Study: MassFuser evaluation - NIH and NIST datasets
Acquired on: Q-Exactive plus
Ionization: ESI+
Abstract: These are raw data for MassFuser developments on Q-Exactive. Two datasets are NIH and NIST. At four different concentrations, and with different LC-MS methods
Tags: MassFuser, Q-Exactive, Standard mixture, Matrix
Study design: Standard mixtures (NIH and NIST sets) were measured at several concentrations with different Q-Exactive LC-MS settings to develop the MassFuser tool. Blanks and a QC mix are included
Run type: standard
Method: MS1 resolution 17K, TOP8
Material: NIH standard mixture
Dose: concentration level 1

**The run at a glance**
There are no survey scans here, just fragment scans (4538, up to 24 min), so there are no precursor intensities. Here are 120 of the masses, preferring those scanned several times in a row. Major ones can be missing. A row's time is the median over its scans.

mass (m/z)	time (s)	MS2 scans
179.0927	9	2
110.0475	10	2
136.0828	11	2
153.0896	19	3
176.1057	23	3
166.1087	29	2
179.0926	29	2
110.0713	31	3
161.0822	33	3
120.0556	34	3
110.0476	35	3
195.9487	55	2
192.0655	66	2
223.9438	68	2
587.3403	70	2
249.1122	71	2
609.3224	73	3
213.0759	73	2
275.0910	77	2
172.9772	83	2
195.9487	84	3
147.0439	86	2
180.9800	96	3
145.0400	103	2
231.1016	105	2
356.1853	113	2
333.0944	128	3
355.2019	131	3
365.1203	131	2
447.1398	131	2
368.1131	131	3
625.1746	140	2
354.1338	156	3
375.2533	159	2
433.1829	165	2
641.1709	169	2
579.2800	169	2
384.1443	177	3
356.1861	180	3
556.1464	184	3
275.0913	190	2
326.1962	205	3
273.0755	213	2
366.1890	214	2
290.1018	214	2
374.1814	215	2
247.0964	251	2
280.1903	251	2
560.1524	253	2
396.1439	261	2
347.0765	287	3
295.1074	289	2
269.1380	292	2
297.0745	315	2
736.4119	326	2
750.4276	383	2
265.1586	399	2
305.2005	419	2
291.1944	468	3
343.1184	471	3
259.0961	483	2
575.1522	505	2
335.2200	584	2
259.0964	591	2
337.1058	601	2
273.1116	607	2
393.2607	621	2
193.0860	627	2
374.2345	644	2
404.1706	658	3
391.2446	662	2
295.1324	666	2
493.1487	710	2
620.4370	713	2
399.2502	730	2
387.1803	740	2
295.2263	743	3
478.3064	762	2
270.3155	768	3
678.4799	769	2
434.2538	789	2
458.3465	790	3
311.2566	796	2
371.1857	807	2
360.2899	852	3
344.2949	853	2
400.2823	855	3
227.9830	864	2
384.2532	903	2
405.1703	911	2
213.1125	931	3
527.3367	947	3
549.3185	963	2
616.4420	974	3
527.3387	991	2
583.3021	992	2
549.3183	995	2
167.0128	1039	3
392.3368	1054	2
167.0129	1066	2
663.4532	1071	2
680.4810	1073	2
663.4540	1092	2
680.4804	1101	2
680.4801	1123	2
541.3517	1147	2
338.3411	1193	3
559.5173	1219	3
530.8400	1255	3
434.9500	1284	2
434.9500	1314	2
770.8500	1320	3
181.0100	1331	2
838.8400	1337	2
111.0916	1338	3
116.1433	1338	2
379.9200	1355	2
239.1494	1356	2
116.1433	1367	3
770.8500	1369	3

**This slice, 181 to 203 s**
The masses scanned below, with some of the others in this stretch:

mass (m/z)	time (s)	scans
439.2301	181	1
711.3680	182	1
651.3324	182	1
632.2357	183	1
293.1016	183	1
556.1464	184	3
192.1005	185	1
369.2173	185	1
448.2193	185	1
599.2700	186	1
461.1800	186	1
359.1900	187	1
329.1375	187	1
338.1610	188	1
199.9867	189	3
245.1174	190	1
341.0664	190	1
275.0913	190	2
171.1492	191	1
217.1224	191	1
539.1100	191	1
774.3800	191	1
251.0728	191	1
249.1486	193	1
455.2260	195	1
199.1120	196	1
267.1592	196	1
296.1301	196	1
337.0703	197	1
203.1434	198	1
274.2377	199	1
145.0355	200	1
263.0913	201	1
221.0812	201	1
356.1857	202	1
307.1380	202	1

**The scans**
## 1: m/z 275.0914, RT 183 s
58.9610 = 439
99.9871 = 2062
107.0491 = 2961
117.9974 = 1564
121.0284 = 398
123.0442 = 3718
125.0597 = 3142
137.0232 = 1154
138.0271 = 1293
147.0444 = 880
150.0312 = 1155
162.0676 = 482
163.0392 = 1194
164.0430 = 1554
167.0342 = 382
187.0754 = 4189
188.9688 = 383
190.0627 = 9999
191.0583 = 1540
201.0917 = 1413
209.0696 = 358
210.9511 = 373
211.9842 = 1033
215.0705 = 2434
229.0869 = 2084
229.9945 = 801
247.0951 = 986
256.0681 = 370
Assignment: The ion is C15H15O5+. (p = 1.00). Likely class: Benzopyrans.
Assigned peaks: 229.0869 C14H13O3+; 215.0705 C13H11O3+; 201.0917 C13H13O2+; 190.0627 C11H10O3+•; 187.0754 C12H11O2+; 163.0392 C9H7O3+; 150.0312 C8H6O3+•; 147.0444 C9H7O2+; 137.0232 C7H5O3+; 125.0597 C7H9O2+; 123.0442 C7H7O2+; 107.0491 C7H7O+

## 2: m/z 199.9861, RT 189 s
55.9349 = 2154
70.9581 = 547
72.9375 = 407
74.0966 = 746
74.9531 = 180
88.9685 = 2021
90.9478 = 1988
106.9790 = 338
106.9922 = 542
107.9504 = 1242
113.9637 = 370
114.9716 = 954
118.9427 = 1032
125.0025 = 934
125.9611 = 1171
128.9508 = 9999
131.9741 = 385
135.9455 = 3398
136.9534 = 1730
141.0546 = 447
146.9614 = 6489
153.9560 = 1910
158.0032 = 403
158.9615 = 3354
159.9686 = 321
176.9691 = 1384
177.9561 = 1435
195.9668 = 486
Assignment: Reads as inorganic or metal-containing ion. (p = 0.80)

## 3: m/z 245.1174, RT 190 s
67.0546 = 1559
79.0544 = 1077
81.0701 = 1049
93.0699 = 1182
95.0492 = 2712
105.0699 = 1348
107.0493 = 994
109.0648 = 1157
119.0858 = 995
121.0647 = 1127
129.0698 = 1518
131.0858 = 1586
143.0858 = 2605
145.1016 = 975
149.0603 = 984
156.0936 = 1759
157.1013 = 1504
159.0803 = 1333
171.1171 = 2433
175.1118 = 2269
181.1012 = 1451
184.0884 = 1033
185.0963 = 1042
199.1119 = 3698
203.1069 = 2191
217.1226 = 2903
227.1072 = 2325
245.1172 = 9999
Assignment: The ion is C15H17O3+. (p = 1.00).
Assigned peaks: 245.1172 C15H17O3+ (precursor); 227.1072 C15H15O2+; 217.1226 C14H17O2+; 203.1069 C13H15O2+; 199.1119 C14H15O+; 185.0963 C13H13O+; 184.0884 C13H12O+•; 181.1012 C14H13+; 175.1118 C12H15O+; 171.1171 C13H15+; 159.0803 C11H11O+; 157.1013 C12H13+; 156.0936 C12H12+•; 149.0603 C9H9O2+; 145.1016 C11H13+; 143.0858 C11H11+; 131.0858 C10H11+; 129.0698 C10H9+; 121.0647 C8H9O+; 119.0858 C9H11+; 109.0648 C7H9O+; 107.0493 C7H7O+; 105.0699 C8H9+; 95.0492 C6H7O+; 93.0699 C7H9+; 81.0701 C6H9+; 79.0544 C6H7+; 67.0546 C5H7+

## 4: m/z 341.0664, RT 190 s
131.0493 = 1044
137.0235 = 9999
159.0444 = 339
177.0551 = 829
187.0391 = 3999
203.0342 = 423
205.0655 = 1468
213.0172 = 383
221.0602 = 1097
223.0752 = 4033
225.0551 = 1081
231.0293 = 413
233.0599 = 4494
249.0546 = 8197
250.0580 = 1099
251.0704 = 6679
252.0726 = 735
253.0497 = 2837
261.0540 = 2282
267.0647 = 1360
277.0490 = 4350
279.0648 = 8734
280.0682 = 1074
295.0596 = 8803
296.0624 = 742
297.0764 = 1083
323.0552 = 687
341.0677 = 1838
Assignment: The ion is C18H13O7+. (p = 0.99).
Assigned peaks: 341.0677 C18H13O7+ (precursor); 323.0552 C18H11O6+; 297.0764 C17H13O5+; 295.0596 C17H11O5+; 279.0648 C17H11O4+; 277.0490 C17H9O4+; 267.0647 C16H11O4+; 261.0540 C17H9O3+; 253.0497 C15H9O4+; 251.0704 C16H11O3+; 249.0546 C16H9O3+; 233.0599 C16H9O2+; 231.0293 C12H7O5+; 225.0551 C14H9O3+; 223.0752 C15H11O2+; 221.0602 C15H9O2+; 205.0655 C15H9O+; 203.0342 C11H7O4+; 187.0391 C11H7O3+; 177.0551 C10H9O3+; 137.0235 C7H5O3+; 131.0493 C9H7O+

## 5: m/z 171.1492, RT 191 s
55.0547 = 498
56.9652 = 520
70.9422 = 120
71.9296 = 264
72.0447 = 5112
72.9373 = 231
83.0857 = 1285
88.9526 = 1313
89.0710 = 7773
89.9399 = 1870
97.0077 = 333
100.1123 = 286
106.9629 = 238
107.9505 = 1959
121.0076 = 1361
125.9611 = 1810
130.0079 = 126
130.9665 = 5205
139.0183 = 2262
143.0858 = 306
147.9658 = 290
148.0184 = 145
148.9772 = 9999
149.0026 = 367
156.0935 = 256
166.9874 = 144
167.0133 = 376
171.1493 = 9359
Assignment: Tentative composition C9H19N2O+. Much of the strong signal is not assigned to this ion.

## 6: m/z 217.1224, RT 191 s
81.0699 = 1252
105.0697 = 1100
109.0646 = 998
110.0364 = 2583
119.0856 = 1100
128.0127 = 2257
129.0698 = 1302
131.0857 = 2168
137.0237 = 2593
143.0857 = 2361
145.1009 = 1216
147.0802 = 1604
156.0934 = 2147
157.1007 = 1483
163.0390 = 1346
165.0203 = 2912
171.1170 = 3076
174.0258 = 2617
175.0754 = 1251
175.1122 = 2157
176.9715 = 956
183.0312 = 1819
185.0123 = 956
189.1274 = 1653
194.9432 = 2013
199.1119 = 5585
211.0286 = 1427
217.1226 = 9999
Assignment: The ion is C14H17O2+. (p = 1.00).
Assigned peaks: 217.1226 C14H17O2+ (precursor); 199.1119 C14H15O+; 189.1274 C13H17O+; 175.1122 C12H15O+; 175.0754 C11H11O2+; 171.1170 C13H15+; 157.1007 C12H13+; 156.0934 C12H12+•; 147.0802 C10H11O+; 145.1009 C11H13+; 143.0857 C11H11+; 131.0857 C10H11+; 129.0698 C10H9+; 119.0856 C9H11+; 110.0364 C6H6O2+•; 109.0646 C7H9O+; 105.0697 C8H9+; 81.0699 C6H9+

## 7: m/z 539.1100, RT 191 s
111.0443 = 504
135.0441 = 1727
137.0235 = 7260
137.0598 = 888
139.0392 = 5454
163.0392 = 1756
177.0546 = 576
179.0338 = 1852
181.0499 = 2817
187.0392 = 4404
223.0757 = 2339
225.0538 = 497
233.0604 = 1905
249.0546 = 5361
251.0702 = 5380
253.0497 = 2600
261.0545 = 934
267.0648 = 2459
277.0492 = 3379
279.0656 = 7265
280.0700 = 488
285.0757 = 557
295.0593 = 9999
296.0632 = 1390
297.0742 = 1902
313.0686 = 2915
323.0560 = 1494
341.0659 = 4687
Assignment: By mass alone: 139.0392 C7H7O3+, 111.0443 C6H7O2+. Candidate ion formulas, none certain: C32H20NaO7+ 0.20.

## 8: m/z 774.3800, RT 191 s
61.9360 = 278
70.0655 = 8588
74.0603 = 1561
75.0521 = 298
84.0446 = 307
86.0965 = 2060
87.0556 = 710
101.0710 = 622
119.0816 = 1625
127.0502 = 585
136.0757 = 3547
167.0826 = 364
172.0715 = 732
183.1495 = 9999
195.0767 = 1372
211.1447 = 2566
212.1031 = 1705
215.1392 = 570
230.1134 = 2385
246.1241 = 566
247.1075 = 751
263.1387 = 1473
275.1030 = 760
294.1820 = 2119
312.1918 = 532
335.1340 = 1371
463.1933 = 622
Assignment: By mass alone: 172.0715 C6H10N3O3+, 136.0757 C8H10NO+, 127.0502 C5H7N2O2+, 119.0816 C4H11N2O2+, 101.0710 C4H9N2O+, 87.0556 C3H7N2O+, 86.0965 C5H12N+, 74.0603 C3H8NO+, 70.0655 C4H8N+.

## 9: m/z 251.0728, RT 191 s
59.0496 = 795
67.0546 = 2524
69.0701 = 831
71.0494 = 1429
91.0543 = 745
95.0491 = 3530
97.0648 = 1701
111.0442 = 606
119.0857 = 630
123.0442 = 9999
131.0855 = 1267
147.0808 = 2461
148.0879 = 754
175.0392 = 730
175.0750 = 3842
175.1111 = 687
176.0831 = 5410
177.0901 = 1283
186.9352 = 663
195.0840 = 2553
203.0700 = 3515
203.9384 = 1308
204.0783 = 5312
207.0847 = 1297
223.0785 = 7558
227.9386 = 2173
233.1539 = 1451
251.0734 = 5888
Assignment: Losses from the precursor: CO to 223.0785, CH4S to 203.0700. Candidate ion formulas, none certain: C13H15O3S+ 0.82. If C13H15O3S+: assigned product ions: 223.0785 C12H15O2S+, 207.0847 C12H15OS+, 203.0700 C12H11O3+, 195.0840 C11H15OS+, 177.0901 C11H13O2+, 175.1111 C12H15O+, 175.0750 C11H11O2+, 175.0392 C10H7O3+, 147.0808 C10H11O+, 131.0855 C10H11+, 123.0442 C7H7O2+, 119.0857 C9H11+, 111.0442 C6H7O2+, 97.0648 C6H9O+, 95.0491 C6H7O+, 91.0543 C7H7+, 71.0494 C4H7O+, 69.0701 C5H9+, 67.0546 C5H7+, 59.0496 C3H7O+.

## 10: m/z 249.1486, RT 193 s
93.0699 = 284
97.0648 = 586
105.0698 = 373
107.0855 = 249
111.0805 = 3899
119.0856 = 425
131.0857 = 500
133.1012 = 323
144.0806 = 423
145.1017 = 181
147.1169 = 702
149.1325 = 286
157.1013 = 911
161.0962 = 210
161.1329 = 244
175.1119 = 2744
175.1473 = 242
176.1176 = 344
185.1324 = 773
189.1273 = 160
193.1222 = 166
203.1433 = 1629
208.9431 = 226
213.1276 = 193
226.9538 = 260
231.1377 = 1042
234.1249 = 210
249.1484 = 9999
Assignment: The ion is C15H21O3+. (p = 1.00). Likely class: Prenol lipids.
Assigned peaks: 249.1484 C15H21O3+ (precursor); 231.1377 C15H19O2+; 213.1276 C15H17O+; 203.1433 C14H19O+; 193.1222 C12H17O2+; 189.1273 C13H17O+; 185.1324 C14H17+; 175.1473 C13H19+; 175.1119 C12H15O+; 161.1329 C12H17+; 161.0962 C11H13O+; 157.1013 C12H13+; 149.1325 C11H17+; 147.1169 C11H15+; 145.1017 C11H13+; 133.1012 C10H13+; 131.0857 C10H11+; 119.0856 C9H11+; 111.0805 C7H11O+; 107.0855 C8H11+; 105.0698 C8H9+; 97.0648 C6H9O+; 93.0699 C7H9+

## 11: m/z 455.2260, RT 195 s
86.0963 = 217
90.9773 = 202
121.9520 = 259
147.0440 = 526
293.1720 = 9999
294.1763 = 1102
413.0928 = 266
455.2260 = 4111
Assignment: C21H36NaO9+; most likely C21H36O9 as [M+Na]+. No structure assigned. (p = 0.98).
Assigned peaks: 455.2260 C21H36NaO9+ (precursor); 293.1720 C15H26NaO4+; 147.0440 C9H7O2+

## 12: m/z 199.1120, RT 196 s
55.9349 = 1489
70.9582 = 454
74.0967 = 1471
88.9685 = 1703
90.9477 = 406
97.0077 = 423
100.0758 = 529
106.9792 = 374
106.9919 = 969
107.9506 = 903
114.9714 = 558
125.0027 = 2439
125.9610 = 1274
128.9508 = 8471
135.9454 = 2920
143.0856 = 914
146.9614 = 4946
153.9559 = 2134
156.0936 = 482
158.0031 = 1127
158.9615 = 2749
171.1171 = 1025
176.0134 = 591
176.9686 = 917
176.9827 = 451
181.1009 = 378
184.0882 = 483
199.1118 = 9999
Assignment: Tentative composition C14H15O+. This ion alone may not settle the call. Much of the strong signal is not assigned to this ion.

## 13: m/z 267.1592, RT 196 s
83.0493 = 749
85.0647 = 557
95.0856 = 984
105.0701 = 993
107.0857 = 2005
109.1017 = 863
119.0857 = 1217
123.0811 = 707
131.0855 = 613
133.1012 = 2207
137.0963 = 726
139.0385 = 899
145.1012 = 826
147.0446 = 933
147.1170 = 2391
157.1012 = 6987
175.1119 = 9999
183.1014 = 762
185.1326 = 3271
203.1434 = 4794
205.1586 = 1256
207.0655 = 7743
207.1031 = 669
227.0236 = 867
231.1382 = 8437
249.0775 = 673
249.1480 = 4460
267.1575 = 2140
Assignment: The ion is C15H23O4+. (p = 1.00). Likely class: Prenol lipids.
Assigned peaks: 267.1575 C15H23O4+ (precursor); 249.1480 C15H21O3+; 231.1382 C15H19O2+; 205.1586 C14H21O+; 203.1434 C14H19O+; 185.1326 C14H17+; 183.1014 C10H15O3+; 175.1119 C12H15O+; 157.1012 C12H13+; 147.1170 C11H15+; 145.1012 C11H13+; 139.0385 C7H7O3+; 137.0963 C9H13O+; 133.1012 C10H13+; 131.0855 C10H11+; 123.0811 C8H11O+; 119.0857 C9H11+; 109.1017 C8H13+; 107.0857 C8H11+; 105.0701 C8H9+; 95.0856 C7H11+; 85.0647 C5H9O+; 83.0493 C5H7O+

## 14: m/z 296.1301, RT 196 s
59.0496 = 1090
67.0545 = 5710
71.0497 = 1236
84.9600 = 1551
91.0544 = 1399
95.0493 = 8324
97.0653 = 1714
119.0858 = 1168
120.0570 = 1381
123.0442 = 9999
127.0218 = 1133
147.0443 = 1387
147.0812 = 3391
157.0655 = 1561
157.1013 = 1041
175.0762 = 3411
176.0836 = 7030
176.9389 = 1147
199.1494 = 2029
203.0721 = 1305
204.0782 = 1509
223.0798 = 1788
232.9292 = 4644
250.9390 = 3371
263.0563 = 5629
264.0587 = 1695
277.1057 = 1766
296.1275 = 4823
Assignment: By mass alone: 157.1013 C12H13+, 123.0442 C7H7O2+, 119.0858 C9H11+, 97.0653 C6H9O+, 95.0493 C6H7O+, 91.0544 C7H7+, 71.0497 C4H7O+, 67.0545 C5H7+, 59.0496 C3H7O+. Candidate ion formulas, none certain: C15H22NO3S+ 0.27.

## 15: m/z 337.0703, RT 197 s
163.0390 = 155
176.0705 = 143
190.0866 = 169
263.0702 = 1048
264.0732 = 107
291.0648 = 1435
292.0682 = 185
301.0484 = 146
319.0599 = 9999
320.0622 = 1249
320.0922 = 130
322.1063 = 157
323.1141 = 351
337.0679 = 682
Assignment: C19H13O6+; most likely C19H12O6 as [M+H]+. No structure assigned. (p = 0.78).
Assigned peaks: 337.0679 C19H13O6+ (precursor); 319.0599 C19H11O5+; 291.0648 C18H11O4+; 263.0702 C17H11O3+
Candidates for C19H12O6 [M+H]+, with the chance of each: 0.10 O=C1c2c(O)cccc2C(O)C12Oc1ccc3cccc(O)c3c1O2; 0.90 none of these

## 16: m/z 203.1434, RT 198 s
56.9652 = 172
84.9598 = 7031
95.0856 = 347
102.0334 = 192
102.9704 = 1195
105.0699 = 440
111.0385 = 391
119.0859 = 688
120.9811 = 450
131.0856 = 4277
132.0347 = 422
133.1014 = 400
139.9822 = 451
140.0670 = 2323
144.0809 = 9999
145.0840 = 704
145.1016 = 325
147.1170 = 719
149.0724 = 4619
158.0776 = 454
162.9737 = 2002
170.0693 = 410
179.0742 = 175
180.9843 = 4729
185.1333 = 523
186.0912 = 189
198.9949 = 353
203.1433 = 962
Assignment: Tentative composition C14H19O+. This spectrum alone may not be enough to confirm it. Much of the strong signal is not assigned to this ion.

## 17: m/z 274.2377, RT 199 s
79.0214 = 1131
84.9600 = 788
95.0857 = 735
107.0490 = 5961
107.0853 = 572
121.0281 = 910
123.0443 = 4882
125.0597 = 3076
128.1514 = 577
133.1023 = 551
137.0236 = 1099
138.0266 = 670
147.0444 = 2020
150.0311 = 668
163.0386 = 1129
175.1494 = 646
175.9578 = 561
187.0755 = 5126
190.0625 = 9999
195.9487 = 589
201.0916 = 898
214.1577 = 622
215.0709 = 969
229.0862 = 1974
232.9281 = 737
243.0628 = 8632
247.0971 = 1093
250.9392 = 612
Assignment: Unassigned.

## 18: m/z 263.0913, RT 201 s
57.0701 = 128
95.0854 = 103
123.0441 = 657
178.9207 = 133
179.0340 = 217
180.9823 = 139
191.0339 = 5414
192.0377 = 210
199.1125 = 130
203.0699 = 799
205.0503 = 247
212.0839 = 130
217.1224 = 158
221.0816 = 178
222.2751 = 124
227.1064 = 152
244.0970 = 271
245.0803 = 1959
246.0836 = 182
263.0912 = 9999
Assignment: C14H15O5+; most likely C14H14O5 as [M+H]+. No structure assigned. (p = 0.95).
Assigned peaks: 263.0912 C14H15O5+ (precursor); 245.0803 C14H13O4+; 205.0503 C11H9O4+; 203.0699 C12H11O3+; 191.0339 C10H7O4+; 179.0340 C9H7O4+; 123.0441 C7H7O2+
Candidates for C14H14O5 [M+H]+, with the chance of each: 0.26 Khellactone, CC1(C)Oc2ccc3ccc(=O)oc3c2C(O)C1O; 0.11 Rutaretin, CC(C)(O)C1Cc2cc3ccc(=O)oc3c(O)c2O1; 0.09 CC1(C)Oc2ccc3c(=O)ccoc3c2C(O)C1O; 0.05 Smyrindiol, CC(C)(O)C1Oc2cc3oc(=O)ccc3cc2C1O; 0.03 CC1(C)Oc2cc3oc(=O)ccc3cc2C(O)C1O; 0.46 none of these

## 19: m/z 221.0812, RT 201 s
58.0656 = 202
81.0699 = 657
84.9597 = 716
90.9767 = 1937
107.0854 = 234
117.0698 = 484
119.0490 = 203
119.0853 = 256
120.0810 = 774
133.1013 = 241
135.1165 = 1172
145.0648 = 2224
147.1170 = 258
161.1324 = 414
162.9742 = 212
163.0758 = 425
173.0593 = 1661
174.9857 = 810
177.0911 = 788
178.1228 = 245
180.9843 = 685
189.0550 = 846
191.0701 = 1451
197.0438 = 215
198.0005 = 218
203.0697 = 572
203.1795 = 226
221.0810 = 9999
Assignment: Losses from the precursor: H2O to 203.0697, CH2O to 191.0701, CH4O to 189.0550, CO2 to 177.0911. By mass alone: 133.1013 C10H13+, 119.0853 C9H11+, 117.0698 C9H9+, 107.0854 C8H11+, 81.0699 C6H9+, 58.0656 C3H8N+.

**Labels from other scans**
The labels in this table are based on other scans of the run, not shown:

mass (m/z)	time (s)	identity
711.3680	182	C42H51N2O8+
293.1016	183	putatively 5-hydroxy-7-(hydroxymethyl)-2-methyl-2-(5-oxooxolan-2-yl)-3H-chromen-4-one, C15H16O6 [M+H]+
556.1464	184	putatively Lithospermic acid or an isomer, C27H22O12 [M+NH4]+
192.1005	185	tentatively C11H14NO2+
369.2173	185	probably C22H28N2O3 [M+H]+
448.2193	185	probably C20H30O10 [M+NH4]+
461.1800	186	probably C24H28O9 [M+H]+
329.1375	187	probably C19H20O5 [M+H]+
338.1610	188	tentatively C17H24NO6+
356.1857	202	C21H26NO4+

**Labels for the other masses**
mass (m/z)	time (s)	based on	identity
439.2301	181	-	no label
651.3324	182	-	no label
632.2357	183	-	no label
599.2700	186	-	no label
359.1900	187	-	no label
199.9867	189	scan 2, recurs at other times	probably an inorganic or metal-containing ion (perhaps background, or a peak's tail)
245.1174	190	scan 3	C15H17O3+
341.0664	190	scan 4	C18H13O7+
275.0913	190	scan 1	C15H15O5+
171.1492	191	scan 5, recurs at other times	tentatively C9H19N2O+ (the spectrum may be mixed) (perhaps background, or a peak's tail)
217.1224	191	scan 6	C14H17O2+
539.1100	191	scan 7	no label
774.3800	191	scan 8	no label
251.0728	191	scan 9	no label
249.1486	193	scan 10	C15H21O3+
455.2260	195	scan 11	probably C21H36O9 [M+Na]+
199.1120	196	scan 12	tentatively C14H15O+ (the spectrum may be mixed)
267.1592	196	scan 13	C15H23O4+
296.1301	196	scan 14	no label
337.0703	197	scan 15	probably C19H12O6 [M+H]+
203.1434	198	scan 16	tentatively C14H19O+ (the spectrum may be mixed)
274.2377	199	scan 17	no label
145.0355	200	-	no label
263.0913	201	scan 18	probably C14H14O5 [M+H]+
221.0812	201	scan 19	no label
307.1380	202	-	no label